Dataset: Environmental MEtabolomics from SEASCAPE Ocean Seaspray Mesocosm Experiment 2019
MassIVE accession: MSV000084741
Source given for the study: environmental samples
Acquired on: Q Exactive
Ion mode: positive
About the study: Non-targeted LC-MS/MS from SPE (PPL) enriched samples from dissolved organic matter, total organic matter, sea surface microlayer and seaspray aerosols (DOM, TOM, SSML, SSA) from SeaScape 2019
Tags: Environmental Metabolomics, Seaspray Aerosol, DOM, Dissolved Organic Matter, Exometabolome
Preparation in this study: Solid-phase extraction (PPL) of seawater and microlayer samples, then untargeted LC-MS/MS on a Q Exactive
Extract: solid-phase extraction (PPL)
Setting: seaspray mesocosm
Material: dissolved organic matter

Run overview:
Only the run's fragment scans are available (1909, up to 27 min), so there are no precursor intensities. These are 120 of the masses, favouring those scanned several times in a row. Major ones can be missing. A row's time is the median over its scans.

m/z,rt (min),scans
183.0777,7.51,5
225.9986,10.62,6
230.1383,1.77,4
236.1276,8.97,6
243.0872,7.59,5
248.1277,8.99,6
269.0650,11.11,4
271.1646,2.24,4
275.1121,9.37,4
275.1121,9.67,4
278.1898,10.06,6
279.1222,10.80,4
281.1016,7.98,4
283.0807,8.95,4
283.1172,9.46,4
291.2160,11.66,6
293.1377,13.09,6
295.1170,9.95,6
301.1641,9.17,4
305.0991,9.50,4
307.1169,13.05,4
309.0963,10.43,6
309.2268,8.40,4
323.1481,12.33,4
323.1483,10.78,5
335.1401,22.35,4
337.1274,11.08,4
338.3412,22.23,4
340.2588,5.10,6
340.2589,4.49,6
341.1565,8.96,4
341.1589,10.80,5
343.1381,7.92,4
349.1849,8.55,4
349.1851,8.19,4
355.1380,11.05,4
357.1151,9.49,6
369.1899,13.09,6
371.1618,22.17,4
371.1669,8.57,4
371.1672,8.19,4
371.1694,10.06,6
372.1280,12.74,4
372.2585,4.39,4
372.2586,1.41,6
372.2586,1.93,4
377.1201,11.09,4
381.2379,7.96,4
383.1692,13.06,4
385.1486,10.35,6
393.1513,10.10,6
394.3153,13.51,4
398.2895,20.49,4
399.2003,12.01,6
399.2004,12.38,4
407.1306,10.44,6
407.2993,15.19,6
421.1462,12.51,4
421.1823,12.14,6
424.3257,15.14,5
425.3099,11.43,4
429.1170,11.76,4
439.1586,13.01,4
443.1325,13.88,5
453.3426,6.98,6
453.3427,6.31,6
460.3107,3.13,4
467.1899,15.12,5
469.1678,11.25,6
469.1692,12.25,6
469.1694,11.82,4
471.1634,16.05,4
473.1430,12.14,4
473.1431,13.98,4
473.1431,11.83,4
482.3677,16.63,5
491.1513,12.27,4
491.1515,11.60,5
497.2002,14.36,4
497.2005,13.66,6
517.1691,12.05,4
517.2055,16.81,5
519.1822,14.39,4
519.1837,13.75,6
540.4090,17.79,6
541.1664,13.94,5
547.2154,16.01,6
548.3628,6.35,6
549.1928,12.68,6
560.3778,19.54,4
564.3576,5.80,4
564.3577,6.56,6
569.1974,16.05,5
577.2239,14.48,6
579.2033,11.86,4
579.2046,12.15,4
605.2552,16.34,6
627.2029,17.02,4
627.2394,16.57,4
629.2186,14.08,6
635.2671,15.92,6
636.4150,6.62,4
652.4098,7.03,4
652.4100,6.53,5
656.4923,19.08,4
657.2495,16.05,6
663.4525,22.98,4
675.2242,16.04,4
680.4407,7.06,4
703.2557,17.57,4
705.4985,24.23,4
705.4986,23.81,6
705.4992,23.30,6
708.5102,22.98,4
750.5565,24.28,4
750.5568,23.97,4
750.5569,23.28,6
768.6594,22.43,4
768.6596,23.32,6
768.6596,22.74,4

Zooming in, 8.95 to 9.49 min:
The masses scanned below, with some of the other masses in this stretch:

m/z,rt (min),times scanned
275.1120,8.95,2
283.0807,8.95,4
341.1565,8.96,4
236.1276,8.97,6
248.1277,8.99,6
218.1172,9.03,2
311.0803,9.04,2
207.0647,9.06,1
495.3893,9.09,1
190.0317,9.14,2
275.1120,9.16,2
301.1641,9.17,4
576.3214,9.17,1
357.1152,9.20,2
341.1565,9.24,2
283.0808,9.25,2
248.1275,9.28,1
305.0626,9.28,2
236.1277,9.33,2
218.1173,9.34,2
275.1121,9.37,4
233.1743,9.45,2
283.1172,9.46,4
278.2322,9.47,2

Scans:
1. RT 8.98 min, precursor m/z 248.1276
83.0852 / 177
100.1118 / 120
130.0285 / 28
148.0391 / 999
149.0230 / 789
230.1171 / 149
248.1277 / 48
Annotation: [M+H]+ of C14H17NO3, probably 2-(cyclohexylcarbamoyl)benzoic acid, O=C(O)c1ccccc1C(=O)NC1CCCCC1. Class: Benzene and substituted derivatives.
Chance of each structure for C14H17NO3 [M+H]+: 2-(cyclohexylcarbamoyl)benzoic acid, O=C(O)c1ccccc1C(=O)NC1CCCCC1 0.76; none of these 0.24
Assigned peaks: m/z 248.1277 precursor; m/z 230.1171 C14H16NO2+ (loss of H2O); m/z 149.0230 C8H5O3+ (loss of C6H13N); m/z 148.0391 C8H6NO2+; m/z 100.1118 C6H14N+; m/z 83.0852 C6H11+

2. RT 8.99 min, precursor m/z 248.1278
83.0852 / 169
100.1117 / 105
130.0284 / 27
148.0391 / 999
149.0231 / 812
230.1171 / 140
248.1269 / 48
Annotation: [M+H]+ of C14H17NO3, probably 2-(cyclohexylcarbamoyl)benzoic acid, O=C(O)c1ccccc1C(=O)NC1CCCCC1. Class: Benzene and substituted derivatives.
Chance of each structure for C14H17NO3 [M+H]+: 2-(cyclohexylcarbamoyl)benzoic acid, O=C(O)c1ccccc1C(=O)NC1CCCCC1 0.76; none of these 0.24
Assigned peaks: m/z 248.1269 precursor; m/z 230.1171 C14H16NO2+ (loss of H2O); m/z 149.0231 C8H5O3+ (loss of C6H13N); m/z 148.0391 C8H6NO2+; m/z 100.1117 C6H14N+; m/z 83.0852 C6H11+

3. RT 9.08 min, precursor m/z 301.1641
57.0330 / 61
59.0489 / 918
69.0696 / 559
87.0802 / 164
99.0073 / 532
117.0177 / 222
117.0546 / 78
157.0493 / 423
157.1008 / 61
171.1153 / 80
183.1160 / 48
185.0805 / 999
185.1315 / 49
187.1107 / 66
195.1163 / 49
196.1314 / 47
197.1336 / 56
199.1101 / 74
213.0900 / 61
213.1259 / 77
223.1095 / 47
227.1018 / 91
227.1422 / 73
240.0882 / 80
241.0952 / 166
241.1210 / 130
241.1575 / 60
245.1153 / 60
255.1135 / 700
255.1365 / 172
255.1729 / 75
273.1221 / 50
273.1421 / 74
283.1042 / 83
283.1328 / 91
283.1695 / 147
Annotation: Tentative composition C15H25O6+. A better scan would help confirm this.
Assigned peaks: m/z 213.0900 C14H13O2+; m/z 187.1107 C13H15O+; m/z 185.1315 C14H17+; m/z 185.0805 C9H13O4+; m/z 183.1160 C14H15+; m/z 157.1008 C12H13+; m/z 157.0493 C7H9O4+; m/z 117.0546 C5H9O3+; m/z 117.0177 C4H5O4+; m/z 99.0073 C4H3O3+; m/z 87.0802 C5H11O+; m/z 69.0696 C5H9+; m/z 59.0489 C3H7O+; m/z 57.0330 C3H5O+

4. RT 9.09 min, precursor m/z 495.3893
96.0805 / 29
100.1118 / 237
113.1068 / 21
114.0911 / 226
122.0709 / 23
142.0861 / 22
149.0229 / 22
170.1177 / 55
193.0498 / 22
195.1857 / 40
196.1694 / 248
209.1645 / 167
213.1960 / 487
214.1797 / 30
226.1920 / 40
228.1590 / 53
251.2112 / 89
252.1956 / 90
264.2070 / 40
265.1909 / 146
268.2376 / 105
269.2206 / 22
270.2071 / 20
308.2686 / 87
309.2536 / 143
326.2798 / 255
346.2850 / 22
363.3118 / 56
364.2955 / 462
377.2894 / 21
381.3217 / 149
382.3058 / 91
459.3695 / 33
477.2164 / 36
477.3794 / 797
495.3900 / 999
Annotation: Likely formula C27H50N4O4 ([M+H]+, ion C27H51N4O4+).
Assigned peaks: m/z 495.3900 precursor; m/z 477.3794 C27H49N4O3+ (loss of H2O); m/z 459.3695 C27H47N4O2+ (loss of 2 H2O); m/z 382.3058 C21H40N3O3+; m/z 381.3217 C21H41N4O2+; m/z 364.2955 C21H38N3O2+; m/z 326.2798 C18H36N3O2+; m/z 309.2536 C18H33N2O2+; m/z 308.2686 C18H34N3O+; m/z 268.2376 C15H30N3O+; m/z 265.1909 C15H25N2O2+; m/z 264.2070 C15H26N3O+; m/z 252.1956 C15H26NO2+; m/z 251.2112 C15H27N2O+; m/z 228.1590 C12H22NO3+; m/z 213.1960 C12H25N2O+; m/z 209.1645 C12H21N2O+; m/z 196.1694 C12H22NO+; m/z 195.1857 C12H23N2+; m/z 170.1177 C9H16NO2+; m/z 114.0911 C6H12NO+; m/z 100.1118 C6H14N+

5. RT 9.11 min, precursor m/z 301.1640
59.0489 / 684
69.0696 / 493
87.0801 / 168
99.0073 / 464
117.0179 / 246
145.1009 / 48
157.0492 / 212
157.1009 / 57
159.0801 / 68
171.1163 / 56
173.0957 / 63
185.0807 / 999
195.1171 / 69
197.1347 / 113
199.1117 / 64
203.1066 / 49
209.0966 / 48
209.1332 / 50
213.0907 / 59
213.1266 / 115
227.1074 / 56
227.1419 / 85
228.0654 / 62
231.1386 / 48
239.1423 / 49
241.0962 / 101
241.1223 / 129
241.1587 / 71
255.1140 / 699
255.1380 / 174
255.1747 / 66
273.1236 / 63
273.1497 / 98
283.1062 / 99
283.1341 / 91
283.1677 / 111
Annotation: Tentative composition C15H25O6+. A better scan would help confirm this.
Assigned peaks: m/z 213.0907 C14H13O2+; m/z 203.1066 C13H15O2+; m/z 199.1117 C14H15O+; m/z 185.0807 C9H13O4+; m/z 173.0957 C12H13O+; m/z 171.1163 C13H15+; m/z 159.0801 C11H11O+; m/z 157.1009 C12H13+; m/z 157.0492 C7H9O4+; m/z 145.1009 C11H13+; m/z 117.0179 C4H5O4+; m/z 99.0073 C4H3O3+; m/z 87.0801 C5H11O+; m/z 69.0696 C5H9+; m/z 59.0489 C3H7O+

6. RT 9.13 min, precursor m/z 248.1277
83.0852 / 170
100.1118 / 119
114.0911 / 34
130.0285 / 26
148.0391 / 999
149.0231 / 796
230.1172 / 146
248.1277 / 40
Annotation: [M+H]+ of C14H17NO3, probably 2-(cyclohexylcarbamoyl)benzoic acid, O=C(O)c1ccccc1C(=O)NC1CCCCC1. Class: Benzene and substituted derivatives.
Chance of each structure for C14H17NO3 [M+H]+: 2-(cyclohexylcarbamoyl)benzoic acid, O=C(O)c1ccccc1C(=O)NC1CCCCC1 0.76; none of these 0.24
Assigned peaks: m/z 248.1277 precursor; m/z 230.1172 C14H16NO2+ (loss of H2O); m/z 149.0231 C8H5O3+ (loss of C6H13N); m/z 148.0391 C8H6NO2+; m/z 100.1118 C6H14N+; m/z 83.0852 C6H11+

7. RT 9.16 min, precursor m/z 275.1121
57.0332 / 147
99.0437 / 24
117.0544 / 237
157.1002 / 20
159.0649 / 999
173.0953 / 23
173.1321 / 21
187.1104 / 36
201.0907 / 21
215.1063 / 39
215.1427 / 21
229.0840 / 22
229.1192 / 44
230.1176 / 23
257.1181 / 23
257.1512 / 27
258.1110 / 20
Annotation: Tentative composition C12H19O7+.
Chance of each structure for C12H18O7 [M+H]+: 2,3-diacetyloxypropyl 4-oxopentanoate, CC(=O)CCC(=O)OCC(COC(C)=O)OC(C)=O 0.09; CC(=O)CCC(=O)OC(COC(C)=O)COC(C)=O (in silico) 0.08; none of these 0.83
Assigned peaks: m/z 159.0649 C7H11O4+; m/z 117.0544 C5H9O3+; m/z 57.0332 C3H5O+

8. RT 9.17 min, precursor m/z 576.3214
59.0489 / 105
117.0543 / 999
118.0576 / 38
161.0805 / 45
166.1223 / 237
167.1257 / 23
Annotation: Composition C24H50NO14+; not identified further.
Assigned peaks: m/z 166.1223 C10H16NO+; m/z 161.0805 C7H13O4+; m/z 117.0543 C5H9O3+; m/z 59.0489 C3H7O+

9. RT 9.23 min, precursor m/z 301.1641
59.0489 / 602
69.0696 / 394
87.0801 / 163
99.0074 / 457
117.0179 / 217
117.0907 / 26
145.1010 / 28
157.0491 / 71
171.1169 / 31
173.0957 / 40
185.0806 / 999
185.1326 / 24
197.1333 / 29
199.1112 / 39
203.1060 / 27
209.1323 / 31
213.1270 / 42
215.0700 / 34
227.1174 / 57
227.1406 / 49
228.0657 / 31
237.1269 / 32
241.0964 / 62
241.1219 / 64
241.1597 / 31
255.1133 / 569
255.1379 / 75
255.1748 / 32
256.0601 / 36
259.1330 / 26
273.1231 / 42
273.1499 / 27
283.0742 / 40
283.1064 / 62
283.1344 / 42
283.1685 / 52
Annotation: Tentative composition C15H25O6+. A better scan would help confirm this.
Assigned peaks: m/z 185.0806 C9H13O4+; m/z 157.0491 C7H9O4+; m/z 117.0179 C4H5O4+; m/z 99.0074 C4H3O3+; m/z 87.0801 C5H11O+; m/z 69.0696 C5H9+; m/z 59.0489 C3H7O+

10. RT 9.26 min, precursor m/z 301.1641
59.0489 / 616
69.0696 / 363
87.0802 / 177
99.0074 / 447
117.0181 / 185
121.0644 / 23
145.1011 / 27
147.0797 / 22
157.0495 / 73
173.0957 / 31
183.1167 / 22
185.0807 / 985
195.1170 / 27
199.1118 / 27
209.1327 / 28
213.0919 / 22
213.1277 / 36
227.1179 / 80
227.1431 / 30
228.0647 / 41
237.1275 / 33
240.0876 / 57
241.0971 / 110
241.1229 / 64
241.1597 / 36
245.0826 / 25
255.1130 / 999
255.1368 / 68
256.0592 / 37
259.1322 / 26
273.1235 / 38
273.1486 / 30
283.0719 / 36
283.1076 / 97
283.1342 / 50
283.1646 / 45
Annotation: Tentative composition C15H25O6+. A better scan would help confirm this.
Assigned peaks: m/z 185.0807 C9H13O4+; m/z 157.0495 C7H9O4+; m/z 117.0181 C4H5O4+; m/z 99.0074 C4H3O3+; m/z 87.0802 C5H11O+; m/z 69.0696 C5H9+; m/z 59.0489 C3H7O+

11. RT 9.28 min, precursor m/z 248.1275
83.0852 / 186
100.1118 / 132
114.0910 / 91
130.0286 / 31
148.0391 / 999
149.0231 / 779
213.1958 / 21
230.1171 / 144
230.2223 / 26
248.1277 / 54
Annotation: [M+H]+ of C14H17NO3, probably 2-(cyclohexylcarbamoyl)benzoic acid, O=C(O)c1ccccc1C(=O)NC1CCCCC1.
Chance of each structure for C14H17NO3 [M+H]+: 2-(cyclohexylcarbamoyl)benzoic acid, O=C(O)c1ccccc1C(=O)NC1CCCCC1 0.76; none of these 0.24
Assigned peaks: m/z 248.1277 precursor; m/z 230.1171 C14H16NO2+ (loss of H2O); m/z 149.0231 C8H5O3+ (loss of C6H13N); m/z 148.0391 C8H6NO2+; m/z 114.0910 C6H12NO+; m/z 100.1118 C6H14N+; m/z 83.0852 C6H11+

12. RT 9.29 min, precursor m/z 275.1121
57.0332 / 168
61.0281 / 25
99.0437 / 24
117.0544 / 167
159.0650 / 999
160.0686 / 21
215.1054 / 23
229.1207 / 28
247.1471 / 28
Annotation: Tentative composition C12H19O7+.
Chance of each structure for C12H18O7 [M+H]+: 2,3-diacetyloxypropyl 4-oxopentanoate, CC(=O)CCC(=O)OCC(COC(C)=O)OC(C)=O 0.09; CC(=O)CCC(=O)OC(COC(C)=O)COC(C)=O (in silico) 0.08; none of these 0.83
Assigned peaks: m/z 159.0650 C7H11O4+; m/z 117.0544 C5H9O3+; m/z 57.0332 C3H5O+

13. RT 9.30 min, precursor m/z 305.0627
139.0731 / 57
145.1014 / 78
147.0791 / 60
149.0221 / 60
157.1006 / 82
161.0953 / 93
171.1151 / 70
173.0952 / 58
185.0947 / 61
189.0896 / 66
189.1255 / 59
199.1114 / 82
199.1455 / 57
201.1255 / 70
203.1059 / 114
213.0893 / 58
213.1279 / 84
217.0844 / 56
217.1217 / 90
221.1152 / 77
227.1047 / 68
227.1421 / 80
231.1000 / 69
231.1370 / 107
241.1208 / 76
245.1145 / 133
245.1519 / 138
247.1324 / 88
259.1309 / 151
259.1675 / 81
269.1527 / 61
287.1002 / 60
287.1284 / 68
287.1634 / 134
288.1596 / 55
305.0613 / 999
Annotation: Composition C13H14NaO7+; not identified further. This ion alone may not settle the call.

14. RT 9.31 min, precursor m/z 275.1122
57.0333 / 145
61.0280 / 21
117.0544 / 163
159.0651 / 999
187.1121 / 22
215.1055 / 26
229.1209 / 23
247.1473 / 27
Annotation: Tentative composition C12H19O7+.
Chance of each structure for C12H18O7 [M+H]+: 2,3-diacetyloxypropyl 4-oxopentanoate, CC(=O)CCC(=O)OCC(COC(C)=O)OC(C)=O 0.09; CC(=O)CCC(=O)OC(COC(C)=O)COC(C)=O (in silico) 0.08; none of these 0.83
Assigned peaks: m/z 159.0651 C7H11O4+; m/z 117.0544 C5H9O3+; m/z 57.0333 C3H5O+

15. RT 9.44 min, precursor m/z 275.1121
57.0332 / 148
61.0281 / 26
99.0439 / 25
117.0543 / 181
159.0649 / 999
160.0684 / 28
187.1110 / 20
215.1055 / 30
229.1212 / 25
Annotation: Tentative composition C12H19O7+.
Chance of each structure for C12H18O7 [M+H]+: 2,3-diacetyloxypropyl 4-oxopentanoate, CC(=O)CCC(=O)OCC(COC(C)=O)OC(C)=O 0.09; CC(=O)CCC(=O)OC(COC(C)=O)COC(C)=O (in silico) 0.08; none of these 0.83
Assigned peaks: m/z 159.0649 C7H11O4+; m/z 117.0543 C5H9O3+; m/z 57.0332 C3H5O+

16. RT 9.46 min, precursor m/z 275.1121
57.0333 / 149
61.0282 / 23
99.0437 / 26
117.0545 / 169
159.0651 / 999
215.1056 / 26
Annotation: Tentative composition C12H19O7+.
Chance of each structure for C12H18O7 [M+H]+: 2,3-diacetyloxypropyl 4-oxopentanoate, CC(=O)CCC(=O)OCC(COC(C)=O)OC(C)=O 0.09; CC(=O)CCC(=O)OC(COC(C)=O)COC(C)=O (in silico) 0.08; none of these 0.83
Assigned peaks: m/z 159.0651 C7H11O4+; m/z 117.0545 C5H9O3+; m/z 57.0333 C3H5O+

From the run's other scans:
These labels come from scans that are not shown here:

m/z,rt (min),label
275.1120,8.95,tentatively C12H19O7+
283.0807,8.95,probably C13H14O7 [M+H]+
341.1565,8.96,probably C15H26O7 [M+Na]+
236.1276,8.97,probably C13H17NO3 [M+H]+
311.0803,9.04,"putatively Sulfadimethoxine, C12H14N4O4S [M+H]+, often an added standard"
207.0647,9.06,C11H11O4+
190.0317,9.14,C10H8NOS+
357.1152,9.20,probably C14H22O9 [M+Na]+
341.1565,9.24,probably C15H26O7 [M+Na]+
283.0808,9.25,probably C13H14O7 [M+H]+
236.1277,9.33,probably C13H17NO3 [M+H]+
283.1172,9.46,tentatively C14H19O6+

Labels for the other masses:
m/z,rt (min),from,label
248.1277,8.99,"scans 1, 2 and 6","likely 2-(cyclohexylcarbamoyl)benzoic acid, C14H17NO3 [M+H]+"
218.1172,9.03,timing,probably [M+H-H2O]+ of the molecule that gives 236.1276 (C13H17NO3)
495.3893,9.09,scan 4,probably C27H50N4O4 [M+H]+
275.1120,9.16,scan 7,tentatively C12H19O7+
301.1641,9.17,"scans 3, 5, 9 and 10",tentatively C15H25O6+
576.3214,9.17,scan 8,C24H50NO14+
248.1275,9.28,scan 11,"likely 2-(cyclohexylcarbamoyl)benzoic acid, C14H17NO3 [M+H]+"
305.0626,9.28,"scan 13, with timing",probably [M+Na]+ of the molecule that gives 283.0808 (C13H14O7)
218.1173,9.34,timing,probably [M+H-H2O]+ of the molecule that gives 236.1277 (C13H17NO3)
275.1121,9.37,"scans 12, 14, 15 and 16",tentatively C12H19O7+
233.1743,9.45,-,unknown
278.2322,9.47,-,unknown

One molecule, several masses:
- At 8.97 min, 2 masses probably come from one molecule, C13H17NO3: 236.1276 [M+H]+ and 218.1172 [M+H-H2O]+.
- At 9.25 min, 2 masses probably come from one molecule, C13H14O7: 283.0808 [M+H]+ and 305.0626 [M+Na]+.
- At 9.33 min, 2 masses probably come from one molecule, C13H17NO3: 236.1277 [M+H]+ and 218.1173 [M+H-H2O]+.